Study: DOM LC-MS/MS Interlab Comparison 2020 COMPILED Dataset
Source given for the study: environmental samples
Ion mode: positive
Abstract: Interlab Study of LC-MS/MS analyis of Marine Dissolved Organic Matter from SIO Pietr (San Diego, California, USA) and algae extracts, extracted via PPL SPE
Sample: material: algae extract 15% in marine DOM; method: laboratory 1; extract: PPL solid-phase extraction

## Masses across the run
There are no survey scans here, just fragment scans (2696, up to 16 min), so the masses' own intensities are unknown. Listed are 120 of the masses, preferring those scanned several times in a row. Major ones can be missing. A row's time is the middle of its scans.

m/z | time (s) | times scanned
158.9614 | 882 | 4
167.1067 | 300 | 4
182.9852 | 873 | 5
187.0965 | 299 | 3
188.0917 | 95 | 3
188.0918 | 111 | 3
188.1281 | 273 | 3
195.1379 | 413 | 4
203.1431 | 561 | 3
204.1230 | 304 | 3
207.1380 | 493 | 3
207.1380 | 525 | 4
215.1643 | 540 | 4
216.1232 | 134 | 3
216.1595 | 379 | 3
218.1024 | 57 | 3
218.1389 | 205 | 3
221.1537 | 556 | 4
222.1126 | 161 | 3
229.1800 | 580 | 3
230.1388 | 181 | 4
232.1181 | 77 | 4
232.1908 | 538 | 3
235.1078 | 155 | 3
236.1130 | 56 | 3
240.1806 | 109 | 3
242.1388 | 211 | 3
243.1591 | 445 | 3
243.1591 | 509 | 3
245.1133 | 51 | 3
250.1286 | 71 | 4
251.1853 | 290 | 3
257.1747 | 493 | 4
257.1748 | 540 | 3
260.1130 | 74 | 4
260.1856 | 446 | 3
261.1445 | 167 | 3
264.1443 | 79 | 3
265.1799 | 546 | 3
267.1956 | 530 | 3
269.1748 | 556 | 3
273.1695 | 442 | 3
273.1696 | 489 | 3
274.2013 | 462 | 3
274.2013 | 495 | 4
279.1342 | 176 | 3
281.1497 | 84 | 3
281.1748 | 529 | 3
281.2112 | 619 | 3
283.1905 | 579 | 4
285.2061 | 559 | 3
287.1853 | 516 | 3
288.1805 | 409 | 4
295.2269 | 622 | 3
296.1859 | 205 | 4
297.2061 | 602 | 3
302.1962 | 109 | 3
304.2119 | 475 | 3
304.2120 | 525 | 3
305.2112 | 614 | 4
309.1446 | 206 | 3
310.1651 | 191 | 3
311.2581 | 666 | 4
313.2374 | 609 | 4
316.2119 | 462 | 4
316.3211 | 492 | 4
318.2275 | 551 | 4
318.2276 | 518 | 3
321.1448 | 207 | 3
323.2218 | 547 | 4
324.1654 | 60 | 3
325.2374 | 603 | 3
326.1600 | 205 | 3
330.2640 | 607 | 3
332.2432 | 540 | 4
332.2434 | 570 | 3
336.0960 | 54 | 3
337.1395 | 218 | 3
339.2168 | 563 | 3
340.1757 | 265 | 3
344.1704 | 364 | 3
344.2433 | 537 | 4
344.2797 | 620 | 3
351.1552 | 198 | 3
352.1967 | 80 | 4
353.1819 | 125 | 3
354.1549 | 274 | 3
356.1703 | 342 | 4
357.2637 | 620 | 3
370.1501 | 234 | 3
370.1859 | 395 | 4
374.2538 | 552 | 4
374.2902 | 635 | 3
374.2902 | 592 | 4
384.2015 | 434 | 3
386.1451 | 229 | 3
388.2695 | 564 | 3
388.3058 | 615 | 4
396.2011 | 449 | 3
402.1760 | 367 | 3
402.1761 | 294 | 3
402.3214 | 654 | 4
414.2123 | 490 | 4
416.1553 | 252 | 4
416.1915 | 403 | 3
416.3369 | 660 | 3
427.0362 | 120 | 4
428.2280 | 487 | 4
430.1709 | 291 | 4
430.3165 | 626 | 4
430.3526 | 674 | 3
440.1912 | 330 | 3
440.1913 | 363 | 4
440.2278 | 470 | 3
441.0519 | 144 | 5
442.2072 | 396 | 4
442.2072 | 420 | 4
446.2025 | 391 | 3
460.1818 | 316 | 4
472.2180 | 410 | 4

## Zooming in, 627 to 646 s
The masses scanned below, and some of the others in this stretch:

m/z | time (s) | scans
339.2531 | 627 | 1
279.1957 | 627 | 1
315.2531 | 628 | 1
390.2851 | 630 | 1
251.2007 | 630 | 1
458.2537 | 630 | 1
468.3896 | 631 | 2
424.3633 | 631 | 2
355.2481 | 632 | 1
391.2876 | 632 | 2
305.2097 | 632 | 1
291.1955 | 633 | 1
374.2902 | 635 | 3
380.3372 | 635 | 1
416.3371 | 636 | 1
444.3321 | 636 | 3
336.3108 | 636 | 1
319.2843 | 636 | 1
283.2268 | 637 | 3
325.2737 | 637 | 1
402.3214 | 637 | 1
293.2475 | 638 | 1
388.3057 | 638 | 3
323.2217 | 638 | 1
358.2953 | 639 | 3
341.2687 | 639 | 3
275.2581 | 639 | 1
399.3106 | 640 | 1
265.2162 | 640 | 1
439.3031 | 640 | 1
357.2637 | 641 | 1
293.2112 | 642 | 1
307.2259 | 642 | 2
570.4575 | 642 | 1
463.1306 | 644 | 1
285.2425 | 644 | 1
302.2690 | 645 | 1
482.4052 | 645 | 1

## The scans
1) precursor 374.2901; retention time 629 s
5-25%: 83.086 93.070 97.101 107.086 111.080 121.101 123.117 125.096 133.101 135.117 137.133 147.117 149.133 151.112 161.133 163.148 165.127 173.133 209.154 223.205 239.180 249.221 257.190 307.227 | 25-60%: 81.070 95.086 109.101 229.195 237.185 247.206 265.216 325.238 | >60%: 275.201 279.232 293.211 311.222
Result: Ion C20H40NO5+, likely [M+NH4]+ of C20H36O5; structure open. (p = 0.98).
Peak assignments: 81.070: C6H9+ | 83.086: C6H11+ | 93.070: C7H9+ | 95.086: C7H11+ | 97.101: C7H13+ | 107.086: C8H11+ | 109.101: C8H13+ | 111.080: C7H11O+ | 121.101: C9H13+ | 123.117: C9H15+ | 125.096: C8H13O+ | 133.101: C10H13+ | 135.117: C10H15+ | 137.133: C10H17+ | 147.117: C11H15+ | 149.133: C11H17+ | 151.112: C10H15O+ | 161.133: C12H17+ | 163.148: C12H19+ | 165.127: C11H17O+ | 173.133: C13H17+ | 223.205: C15H27O+ | 229.195: C17H25+ | 247.206: C17H27O+ | 249.221: C17H29O+ | 257.190: C18H25O+ | 265.216: C17H29O2+ | 275.201: C18H27O2+ | 279.232: C18H31O2+ | 293.211: C18H29O3+ | 307.227: C19H31O3+ | 311.222: C18H31O4+ | 325.238: C19H33O4+

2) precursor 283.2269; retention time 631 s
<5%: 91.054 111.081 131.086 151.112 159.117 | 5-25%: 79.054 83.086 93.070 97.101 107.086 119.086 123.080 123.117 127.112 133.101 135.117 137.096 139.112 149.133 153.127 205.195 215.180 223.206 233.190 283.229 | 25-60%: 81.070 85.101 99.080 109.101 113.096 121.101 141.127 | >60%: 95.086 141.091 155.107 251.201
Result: Ion formula C17H31O3+; adduct and structure open. (p = 0.98).
Peak assignments: 79.054: C6H7+ | 81.070: C6H9+ | 83.086: C6H11+ | 85.101: C6H13+ | 93.070: C7H9+ | 95.086: C7H11+ | 97.101: C7H13+ | 99.080: C6H11O+ | 107.086: C8H11+ | 109.101: C8H13+ | 113.096: C7H13O+ | 119.086: C9H11+ | 121.101: C9H13+ | 123.080: C8H11O+ | 123.117: C9H15+ | 127.112: C8H15O+ | 133.101: C10H13+ | 135.117: C10H15+ | 137.096: C9H13O+ | 139.112: C9H15O+ | 141.091: C8H13O2+ | 141.127: C9H17O+ | 149.133: C11H17+ | 151.112: C10H15O+ | 153.127: C10H17O+ | 155.107: C9H15O2+ | 205.195: C15H25+ loss of C2H6O3 | 215.180: C16H23+ | 223.206: C15H27O+ loss of C2H4O2 | 233.190: C16H25O+ | 251.201: C16H27O2+ loss of CH4O | 283.229: precursor

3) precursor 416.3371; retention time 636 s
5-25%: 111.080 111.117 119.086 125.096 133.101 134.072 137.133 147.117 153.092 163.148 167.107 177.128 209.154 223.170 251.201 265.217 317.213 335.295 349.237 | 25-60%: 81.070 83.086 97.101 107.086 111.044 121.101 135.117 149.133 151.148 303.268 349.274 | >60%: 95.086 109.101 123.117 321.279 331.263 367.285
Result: Ion formula C23H46NO5+; adduct and structure open. (p = 1.00).
Peak assignments: 81.070: C6H9+ | 83.086: C6H11+ | 95.086: C7H11+ | 97.101: C7H13+ | 107.086: C8H11+ | 109.101: C8H13+ | 111.044: C6H7O2+ | 111.080: C7H11O+ | 111.117: C8H15+ | 119.086: C9H11+ | 121.101: C9H13+ | 123.117: C9H15+ | 125.096: C8H13O+ | 133.101: C10H13+ | 135.117: C10H15+ | 137.133: C10H17+ | 147.117: C11H15+ | 149.133: C11H17+ | 151.148: C11H19+ | 153.092: C9H13O2+ | 163.148: C12H19+ | 167.107: C10H15O2+ | 177.128: C12H17O+ | 209.154: C13H21O2+ | 223.170: C14H23O2+ | 303.268: C21H35O+ | 321.279: C21H37O2+ | 331.263: C22H35O2+ | 335.295: C22H39O2+ | 349.274: C22H37O3+ | 367.285: C22H39O4+

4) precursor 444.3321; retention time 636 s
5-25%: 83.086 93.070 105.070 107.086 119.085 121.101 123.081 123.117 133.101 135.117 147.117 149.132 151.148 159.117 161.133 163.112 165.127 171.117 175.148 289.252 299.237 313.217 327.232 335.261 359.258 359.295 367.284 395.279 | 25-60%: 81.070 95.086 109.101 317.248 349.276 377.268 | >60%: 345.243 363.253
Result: Ion C24H46NO6+, likely [M+NH4]+ of C24H42O6; structure open. (p = 0.98).
Peak assignments: 81.070: C6H9+ | 83.086: C6H11+ | 93.070: C7H9+ | 95.086: C7H11+ | 105.070: C8H9+ | 107.086: C8H11+ | 109.101: C8H13+ | 119.085: C9H11+ | 121.101: C9H13+ | 123.081: C8H11O+ | 123.117: C9H15+ | 133.101: C10H13+ | 135.117: C10H15+ | 147.117: C11H15+ | 149.132: C11H17+ | 151.148: C11H19+ | 159.117: C12H15+ | 161.133: C12H17+ | 163.112: C11H15O+ | 165.127: C11H17O+ | 171.117: C13H15+ | 175.148: C13H19+ | 299.237: C21H31O+ | 313.217: C21H29O2+ | 317.248: C21H33O2+ | 327.232: C22H31O2+ | 345.243: C22H33O3+ | 359.258: C23H35O3+ | 363.253: C22H35O4+ | 367.284: C22H39O4+ loss of C2H7NO2 | 377.268: C23H37O4+ | 395.279: C23H39O5+

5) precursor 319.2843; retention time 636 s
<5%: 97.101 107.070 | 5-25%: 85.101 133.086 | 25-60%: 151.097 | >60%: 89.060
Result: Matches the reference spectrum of Triethylene Glycol Monododecyl Ether. Formula C18H38O4, ion [M+H]+, structure CCCCCCCCCCCCOCCOCCOCCO. Branching and double-bond position are not determined by this spectrum.
Peak assignments: 85.101: C6H13+ | 97.101: C7H13+ | 107.070: C4H11O3+ | 151.097: C6H15O4+

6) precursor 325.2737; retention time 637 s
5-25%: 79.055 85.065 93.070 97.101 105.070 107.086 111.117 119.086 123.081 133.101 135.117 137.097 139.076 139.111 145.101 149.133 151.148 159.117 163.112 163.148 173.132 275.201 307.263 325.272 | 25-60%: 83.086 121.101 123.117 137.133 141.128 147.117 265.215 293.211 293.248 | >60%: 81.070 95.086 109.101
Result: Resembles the [M+H]+ spectrum of FA 20:3 (m/z 307.2632); the precursor differs by +H2O. Ion formula C20H37O3+. The scaffold is a hypothesis.
Peak assignments: 79.055: C6H7+ | 81.070: C6H9+ | 83.086: C6H11+ | 85.065: C5H9O+ | 93.070: C7H9+ | 95.086: C7H11+ | 97.101: C7H13+ | 105.070: C8H9+ | 107.086: C8H11+ | 109.101: C8H13+ | 111.117: C8H15+ | 119.086: C9H11+ | 121.101: C9H13+ | 123.081: C8H11O+ | 123.117: C9H15+ | 133.101: C10H13+ | 135.117: C10H15+ | 137.097: C9H13O+ | 137.133: C10H17+ | 139.111: C9H15O+ | 141.128: C9H17O+ | 145.101: C11H13+ | 147.117: C11H15+ | 149.133: C11H17+ | 151.148: C11H19+ | 159.117: C12H15+ | 163.112: C11H15O+ | 163.148: C12H19+ | 173.132: C13H17+ | 307.263: C20H35O2+ loss of H2O | 325.272: precursor

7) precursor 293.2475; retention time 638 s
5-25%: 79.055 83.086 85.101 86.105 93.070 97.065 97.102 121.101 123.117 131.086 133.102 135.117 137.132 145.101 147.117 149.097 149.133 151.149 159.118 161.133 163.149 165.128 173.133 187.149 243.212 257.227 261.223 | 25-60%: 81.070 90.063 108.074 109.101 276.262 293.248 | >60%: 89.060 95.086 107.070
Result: Ion C19H33O2+, likely [M+H]+ of C19H32O2; structure open. (p = 0.85).
Peak assignments: 79.055: C6H7+ | 81.070: C6H9+ | 83.086: C6H11+ | 85.101: C6H13+ | 93.070: C7H9+ | 95.086: C7H11+ | 97.065: C6H9O+ | 97.102: C7H13+ | 109.101: C8H13+ | 121.101: C9H13+ | 123.117: C9H15+ | 131.086: C10H11+ | 133.102: C10H13+ | 135.117: C10H15+ | 137.132: C10H17+ | 145.101: C11H13+ | 147.117: C11H15+ | 149.133: C11H17+ | 151.149: C11H19+ | 159.118: C12H15+ | 161.133: C12H17+ | 163.149: C12H19+ | 165.128: C11H17O+ | 243.212: C18H27+ | 257.227: C19H29+ loss of 2 H2O | 293.248: precursor

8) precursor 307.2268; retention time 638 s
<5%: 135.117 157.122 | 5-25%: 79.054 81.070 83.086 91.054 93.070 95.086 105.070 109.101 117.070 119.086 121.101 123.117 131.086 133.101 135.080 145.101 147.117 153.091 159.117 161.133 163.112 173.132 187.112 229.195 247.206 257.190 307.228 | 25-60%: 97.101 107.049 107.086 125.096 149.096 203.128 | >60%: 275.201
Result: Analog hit: FA 18:2;O3 | [M+H-2H2O]+ | delta +14.0157 | +CH2. That gives C19H31O3+. Most simply one more CH2 (methylated form or homolog), position undetermined. The link is tentative.
Peak assignments: 79.054: C6H7+ | 81.070: C6H9+ | 83.086: C6H11+ | 91.054: C7H7+ | 93.070: C7H9+ | 95.086: C7H11+ | 97.101: C7H13+ | 105.070: C8H9+ | 107.049: C7H7O+ | 107.086: C8H11+ | 109.101: C8H13+ | 117.070: C9H9+ | 119.086: C9H11+ | 121.101: C9H13+ | 123.117: C9H15+ | 125.096: C8H13O+ | 131.086: C10H11+ | 133.101: C10H13+ | 135.080: C9H11O+ | 135.117: C10H15+ | 145.101: C11H13+ | 147.117: C11H15+ | 149.096: C10H13O+ | 159.117: C12H15+ | 161.133: C12H17+ | 163.112: C11H15O+ | 173.132: C13H17+ | 229.195: C17H25+ loss of C2H6O3 | 247.206: C17H27O+ loss of C2H4O2 | 257.190: C18H25O+ | 275.201: C18H27O2+ loss of CH4O | 307.228: precursor

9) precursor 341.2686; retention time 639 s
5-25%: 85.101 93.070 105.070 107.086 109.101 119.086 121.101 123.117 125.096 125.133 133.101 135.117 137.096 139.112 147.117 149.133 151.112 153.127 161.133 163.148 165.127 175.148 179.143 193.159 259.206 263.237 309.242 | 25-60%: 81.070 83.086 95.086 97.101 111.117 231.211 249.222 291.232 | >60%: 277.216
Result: Ion formula C20H37O4+; adduct and structure open. (p = 1.00). Class: Fatty Acyls.
Peak assignments: 81.070: C6H9+ | 83.086: C6H11+ | 85.101: C6H13+ | 93.070: C7H9+ | 95.086: C7H11+ | 97.101: C7H13+ | 105.070: C8H9+ | 107.086: C8H11+ | 109.101: C8H13+ | 111.117: C8H15+ | 119.086: C9H11+ | 121.101: C9H13+ | 123.117: C9H15+ | 125.096: C8H13O+ | 125.133: C9H17+ | 133.101: C10H13+ | 135.117: C10H15+ | 137.096: C9H13O+ | 139.112: C9H15O+ | 147.117: C11H15+ | 149.133: C11H17+ | 151.112: C10H15O+ | 153.127: C10H17O+ | 161.133: C12H17+ | 163.148: C12H19+ | 165.127: C11H17O+ | 175.148: C13H19+ | 179.143: C12H19O+ | 193.159: C13H21O+ | 231.211: C17H27+ | 249.222: C17H29O+ loss of C3H8O3 | 259.206: C18H27O+ | 263.237: C18H31O+ loss of C2H6O3 | 277.216: C18H29O2+ | 291.232: C19H31O2+ | 309.242: C19H33O3+ loss of CH4O

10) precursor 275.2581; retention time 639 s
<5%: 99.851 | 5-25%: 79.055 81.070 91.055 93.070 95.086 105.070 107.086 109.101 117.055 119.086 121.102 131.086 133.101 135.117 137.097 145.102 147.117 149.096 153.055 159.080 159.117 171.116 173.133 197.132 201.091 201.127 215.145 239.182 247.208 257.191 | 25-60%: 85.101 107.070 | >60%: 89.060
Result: [M+H]+ of C16H34O3; a weak lead is 2-(2-dodecoxyethoxy)ethanol, CCCCCCCCCCCCOCCOCCO or something close to it. (p = 0.60).
Peak assignments: 79.055: C6H7+ | 81.070: C6H9+ | 85.101: C6H13+ | 93.070: C7H9+ | 95.086: C7H11+ | 107.070: C4H11O3+ | 107.086: C8H11+ | 109.101: C8H13+ | 121.102: C9H13+ | 135.117: C10H15+

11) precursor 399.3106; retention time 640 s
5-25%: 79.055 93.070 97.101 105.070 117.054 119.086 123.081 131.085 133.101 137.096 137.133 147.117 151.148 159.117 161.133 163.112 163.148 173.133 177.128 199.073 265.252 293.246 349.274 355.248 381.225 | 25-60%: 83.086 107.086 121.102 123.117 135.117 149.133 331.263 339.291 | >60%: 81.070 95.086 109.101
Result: Ion C23H43O5+, likely [M+H]+ of C23H42O5; structure open. (p = 0.91).
Peak assignments: 79.055: C6H7+ | 81.070: C6H9+ | 83.086: C6H11+ | 93.070: C7H9+ | 95.086: C7H11+ | 97.101: C7H13+ | 105.070: C8H9+ | 107.086: C8H11+ | 109.101: C8H13+ | 117.054: C5H9O3+ | 119.086: C9H11+ | 121.102: C9H13+ | 123.081: C8H11O+ | 123.117: C9H15+ | 131.085: C10H11+ | 133.101: C10H13+ | 135.117: C10H15+ | 137.096: C9H13O+ | 137.133: C10H17+ | 147.117: C11H15+ | 149.133: C11H17+ | 151.148: C11H19+ | 159.117: C12H15+ | 161.133: C12H17+ | 163.112: C11H15O+ | 163.148: C12H19+ | 173.133: C13H17+ | 177.128: C12H17O+ | 265.252: C18H33O+ | 331.263: C22H35O2+ | 349.274: C22H37O3+ | 355.248: C20H35O5+ loss of C3H8

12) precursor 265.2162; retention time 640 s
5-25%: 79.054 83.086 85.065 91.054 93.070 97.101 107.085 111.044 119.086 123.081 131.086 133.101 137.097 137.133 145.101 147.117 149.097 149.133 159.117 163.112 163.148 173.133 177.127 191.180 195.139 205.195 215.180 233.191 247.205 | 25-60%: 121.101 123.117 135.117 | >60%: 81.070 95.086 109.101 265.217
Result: Ion formula C17H29O2+; adduct and structure open. (p = 1.00). Class: Fatty Acyls.
Peak assignments: 79.054: C6H7+ | 81.070: C6H9+ | 83.086: C6H11+ | 85.065: C5H9O+ | 91.054: C7H7+ | 93.070: C7H9+ | 95.086: C7H11+ | 97.101: C7H13+ | 107.085: C8H11+ | 109.101: C8H13+ | 111.044: C6H7O2+ | 119.086: C9H11+ | 121.101: C9H13+ | 123.081: C8H11O+ | 123.117: C9H15+ | 131.086: C10H11+ | 133.101: C10H13+ | 135.117: C10H15+ | 137.097: C9H13O+ | 137.133: C10H17+ | 145.101: C11H13+ | 147.117: C11H15+ | 149.097: C10H13O+ | 149.133: C11H17+ | 163.112: C11H15O+ | 163.148: C12H19+ | 177.127: C12H17O+ loss of C5H12O | 191.180: C14H23+ loss of C3H6O2 | 195.139: C12H19O2+ loss of C5H10 | 205.195: C15H25+ loss of C2H4O2 | 215.180: C16H23+ | 233.191: C16H25O+ loss of CH4O | 247.205: C17H27O+ loss of H2O | 265.217: precursor

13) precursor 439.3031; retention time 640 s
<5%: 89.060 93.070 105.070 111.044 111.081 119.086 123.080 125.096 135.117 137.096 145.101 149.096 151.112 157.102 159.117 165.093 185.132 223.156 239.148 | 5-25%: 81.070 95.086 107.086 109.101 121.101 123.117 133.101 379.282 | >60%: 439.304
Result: Ion C23H44NaO6+, likely [M+Na]+ of C23H44O6; structure open. This ion alone may not settle the call. (p = 0.93).
Peak assignments: 81.070: C6H9+ | 93.070: C7H9+ | 95.086: C7H11+ | 105.070: C8H9+ | 107.086: C8H11+ | 109.101: C8H13+ | 111.044: C6H7O2+ | 111.081: C7H11O+ | 119.086: C9H11+ | 121.101: C9H13+ | 123.080: C8H11O+ | 123.117: C9H15+ | 125.096: C8H13O+ | 133.101: C10H13+ | 135.117: C10H15+ | 137.096: C9H13O+ | 145.101: C11H13+ | 149.096: C10H13O+ | 151.112: C10H15O+ | 159.117: C12H15+ | 185.132: C14H17+ | 379.282: C21H40NaO4+ loss of C2H4O2 | 439.304: precursor

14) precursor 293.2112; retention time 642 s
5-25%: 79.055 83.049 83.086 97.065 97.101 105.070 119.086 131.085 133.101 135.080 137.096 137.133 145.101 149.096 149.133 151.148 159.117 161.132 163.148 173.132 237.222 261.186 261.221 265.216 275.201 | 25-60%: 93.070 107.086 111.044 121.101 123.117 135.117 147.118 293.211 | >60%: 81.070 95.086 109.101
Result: Ion formula C18H29O3+; adduct and structure open. (p = 0.99).
Peak assignments: 79.055: C6H7+ | 81.070: C6H9+ | 83.049: C5H7O+ | 83.086: C6H11+ | 93.070: C7H9+ | 95.086: C7H11+ | 97.065: C6H9O+ | 97.101: C7H13+ | 105.070: C8H9+ | 107.086: C8H11+ | 109.101: C8H13+ | 111.044: C6H7O2+ | 119.086: C9H11+ | 121.101: C9H13+ | 123.117: C9H15+ | 131.085: C10H11+ | 133.101: C10H13+ | 135.080: C9H11O+ | 135.117: C10H15+ | 137.096: C9H13O+ | 137.133: C10H17+ | 145.101: C11H13+ | 147.118: C11H15+ | 149.096: C10H13O+ | 149.133: C11H17+ | 151.148: C11H19+ | 159.117: C12H15+ | 161.132: C12H17+ | 163.148: C12H19+ | 173.132: C13H17+ | 237.222: C16H29O+ loss of C2O2 | 261.186: C17H25O2+ loss of CH4O | 265.216: C17H29O2+ loss of CO | 275.201: C18H27O2+ loss of H2O | 293.211: precursor

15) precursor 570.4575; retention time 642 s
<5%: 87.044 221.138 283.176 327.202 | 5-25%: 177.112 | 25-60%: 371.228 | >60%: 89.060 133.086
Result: Ion C29H64NO9+, likely [M+NH4]+ of C29H60O9; structure open. (p = 0.96). Class: Organooxygen compounds.
Peak assignments: 89.060: C4H9O2+ | 133.086: C6H13O3+ | 177.112: C8H17O4+ | 371.228: C16H35O9+
Structure candidates for C29H60O9 [M+NH4]+, most likely first: CCCCCCCCCCCC(C)OCCOCCOCCOCCOCCOCCOCCOCCO (26%) | CCCCCCCCCCCCCOCCOCCOCCOCCOCCOCCOCCOCCO (14%) | CCCCCCCCCCC(CC)OCCOCCOCCOCCOCCOCCOCCOCCO (in silico) (4%) | CCCCCCC(CCCCCC)OCCOCCOCCOCCOCCOCCOCCOCCO (in silico) (3%) | something else (53%)

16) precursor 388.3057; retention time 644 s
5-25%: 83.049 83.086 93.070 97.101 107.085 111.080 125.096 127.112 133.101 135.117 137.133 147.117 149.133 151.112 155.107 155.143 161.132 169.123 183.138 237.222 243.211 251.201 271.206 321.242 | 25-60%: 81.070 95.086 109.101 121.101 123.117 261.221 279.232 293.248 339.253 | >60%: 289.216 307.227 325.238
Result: Ion formula C21H42NO5+; adduct and structure open. (p = 1.00).
Peak assignments: 81.070: C6H9+ | 83.049: C5H7O+ | 83.086: C6H11+ | 93.070: C7H9+ | 95.086: C7H11+ | 97.101: C7H13+ | 107.085: C8H11+ | 109.101: C8H13+ | 111.080: C7H11O+ | 121.101: C9H13+ | 123.117: C9H15+ | 125.096: C8H13O+ | 127.112: C8H15O+ | 133.101: C10H13+ | 135.117: C10H15+ | 137.133: C10H17+ | 147.117: C11H15+ | 149.133: C11H17+ | 151.112: C10H15O+ | 155.107: C9H15O2+ | 155.143: C10H19O+ | 161.132: C12H17+ | 169.123: C10H17O2+ | 183.138: C11H19O2+ | 237.222: C16H29O+ | 243.211: C18H27+ | 261.221: C18H29O+ | 271.206: C19H27O+ | 279.232: C18H31O2+ | 289.216: C19H29O2+ | 293.248: C19H33O2+ | 307.227: C19H31O3+ | 321.242: C20H33O3+ | 325.238: C19H33O4+ | 339.253: C20H35O4+

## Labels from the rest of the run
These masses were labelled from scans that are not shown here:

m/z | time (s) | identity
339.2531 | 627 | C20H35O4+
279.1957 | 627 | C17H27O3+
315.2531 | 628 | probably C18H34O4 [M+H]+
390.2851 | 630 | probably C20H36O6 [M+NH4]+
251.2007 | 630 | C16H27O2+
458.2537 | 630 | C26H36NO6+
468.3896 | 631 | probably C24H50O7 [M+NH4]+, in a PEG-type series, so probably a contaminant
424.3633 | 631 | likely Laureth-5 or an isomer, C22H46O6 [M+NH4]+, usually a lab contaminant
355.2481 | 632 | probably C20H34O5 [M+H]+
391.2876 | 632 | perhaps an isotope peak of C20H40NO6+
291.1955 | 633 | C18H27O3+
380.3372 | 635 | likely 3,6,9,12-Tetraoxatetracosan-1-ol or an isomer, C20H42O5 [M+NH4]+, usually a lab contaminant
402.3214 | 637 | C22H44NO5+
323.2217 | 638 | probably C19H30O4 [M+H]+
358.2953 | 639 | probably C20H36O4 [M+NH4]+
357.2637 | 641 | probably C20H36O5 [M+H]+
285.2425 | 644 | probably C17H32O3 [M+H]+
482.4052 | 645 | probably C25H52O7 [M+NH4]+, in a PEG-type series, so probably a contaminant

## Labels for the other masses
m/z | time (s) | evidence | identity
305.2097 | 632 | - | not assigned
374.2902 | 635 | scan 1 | probably C20H36O5 [M+NH4]+
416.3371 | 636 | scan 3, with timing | probably [M+NH4]+ of the molecule that gives 399.3106 (C23H42O5)
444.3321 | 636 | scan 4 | probably C24H42O6 [M+NH4]+
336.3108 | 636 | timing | probably [M+NH4]+ of the molecule that gives 319.2843 (putatively Triethylene Glycol Monododecyl Ether or an isomer), usually a lab contaminant
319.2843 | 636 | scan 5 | putatively Triethylene Glycol Monododecyl Ether or an isomer, C18H38O4 [M+H]+, usually a lab contaminant
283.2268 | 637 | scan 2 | C17H31O3+
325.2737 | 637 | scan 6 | C20H37O3+
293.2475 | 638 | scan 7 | probably C19H32O2 [M+H]+
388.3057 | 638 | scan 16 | C21H42NO5+
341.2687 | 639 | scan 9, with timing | probably [M+H]+ of the molecule that gives 358.2953 (C20H36O4)
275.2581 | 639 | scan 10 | tentatively 2-(2-dodecoxyethoxy)ethanol or an isomer, C16H34O3 [M+H]+, usually a lab contaminant
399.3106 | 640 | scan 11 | probably C23H42O5 [M+H]+
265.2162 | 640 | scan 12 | C17H29O2+
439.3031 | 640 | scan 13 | probably C23H44O6 [M+Na]+
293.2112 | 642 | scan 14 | C18H29O3+
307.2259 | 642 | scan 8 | C19H31O3+
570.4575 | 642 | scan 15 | probably C29H60O9 [M+NH4]+, in a PEG-type series, so probably a contaminant
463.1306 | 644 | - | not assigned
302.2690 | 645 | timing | probably [M+NH4]+ of the molecule that gives 285.2425 (C17H32O3)

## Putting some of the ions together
- At 636 s, 2 masses probably come from one molecule, putatively Triethylene Glycol Monododecyl Ether or an isomer (C18H38O4), usually a lab contaminant: 319.2843 [M+H]+ and 336.3108 [M+NH4]+.
- At 639 s, 2 masses probably come from one molecule, C20H36O4: 358.2953 [M+NH4]+ and 341.2687 [M+H]+.
- At 640 s, 2 masses probably come from one molecule, C23H42O5: 399.3106 [M+H]+ and 416.3371 [M+NH4]+.
- At 644 s, 2 masses probably come from one molecule, C17H32O3: 285.2425 [M+H]+ and 302.2690 [M+NH4]+.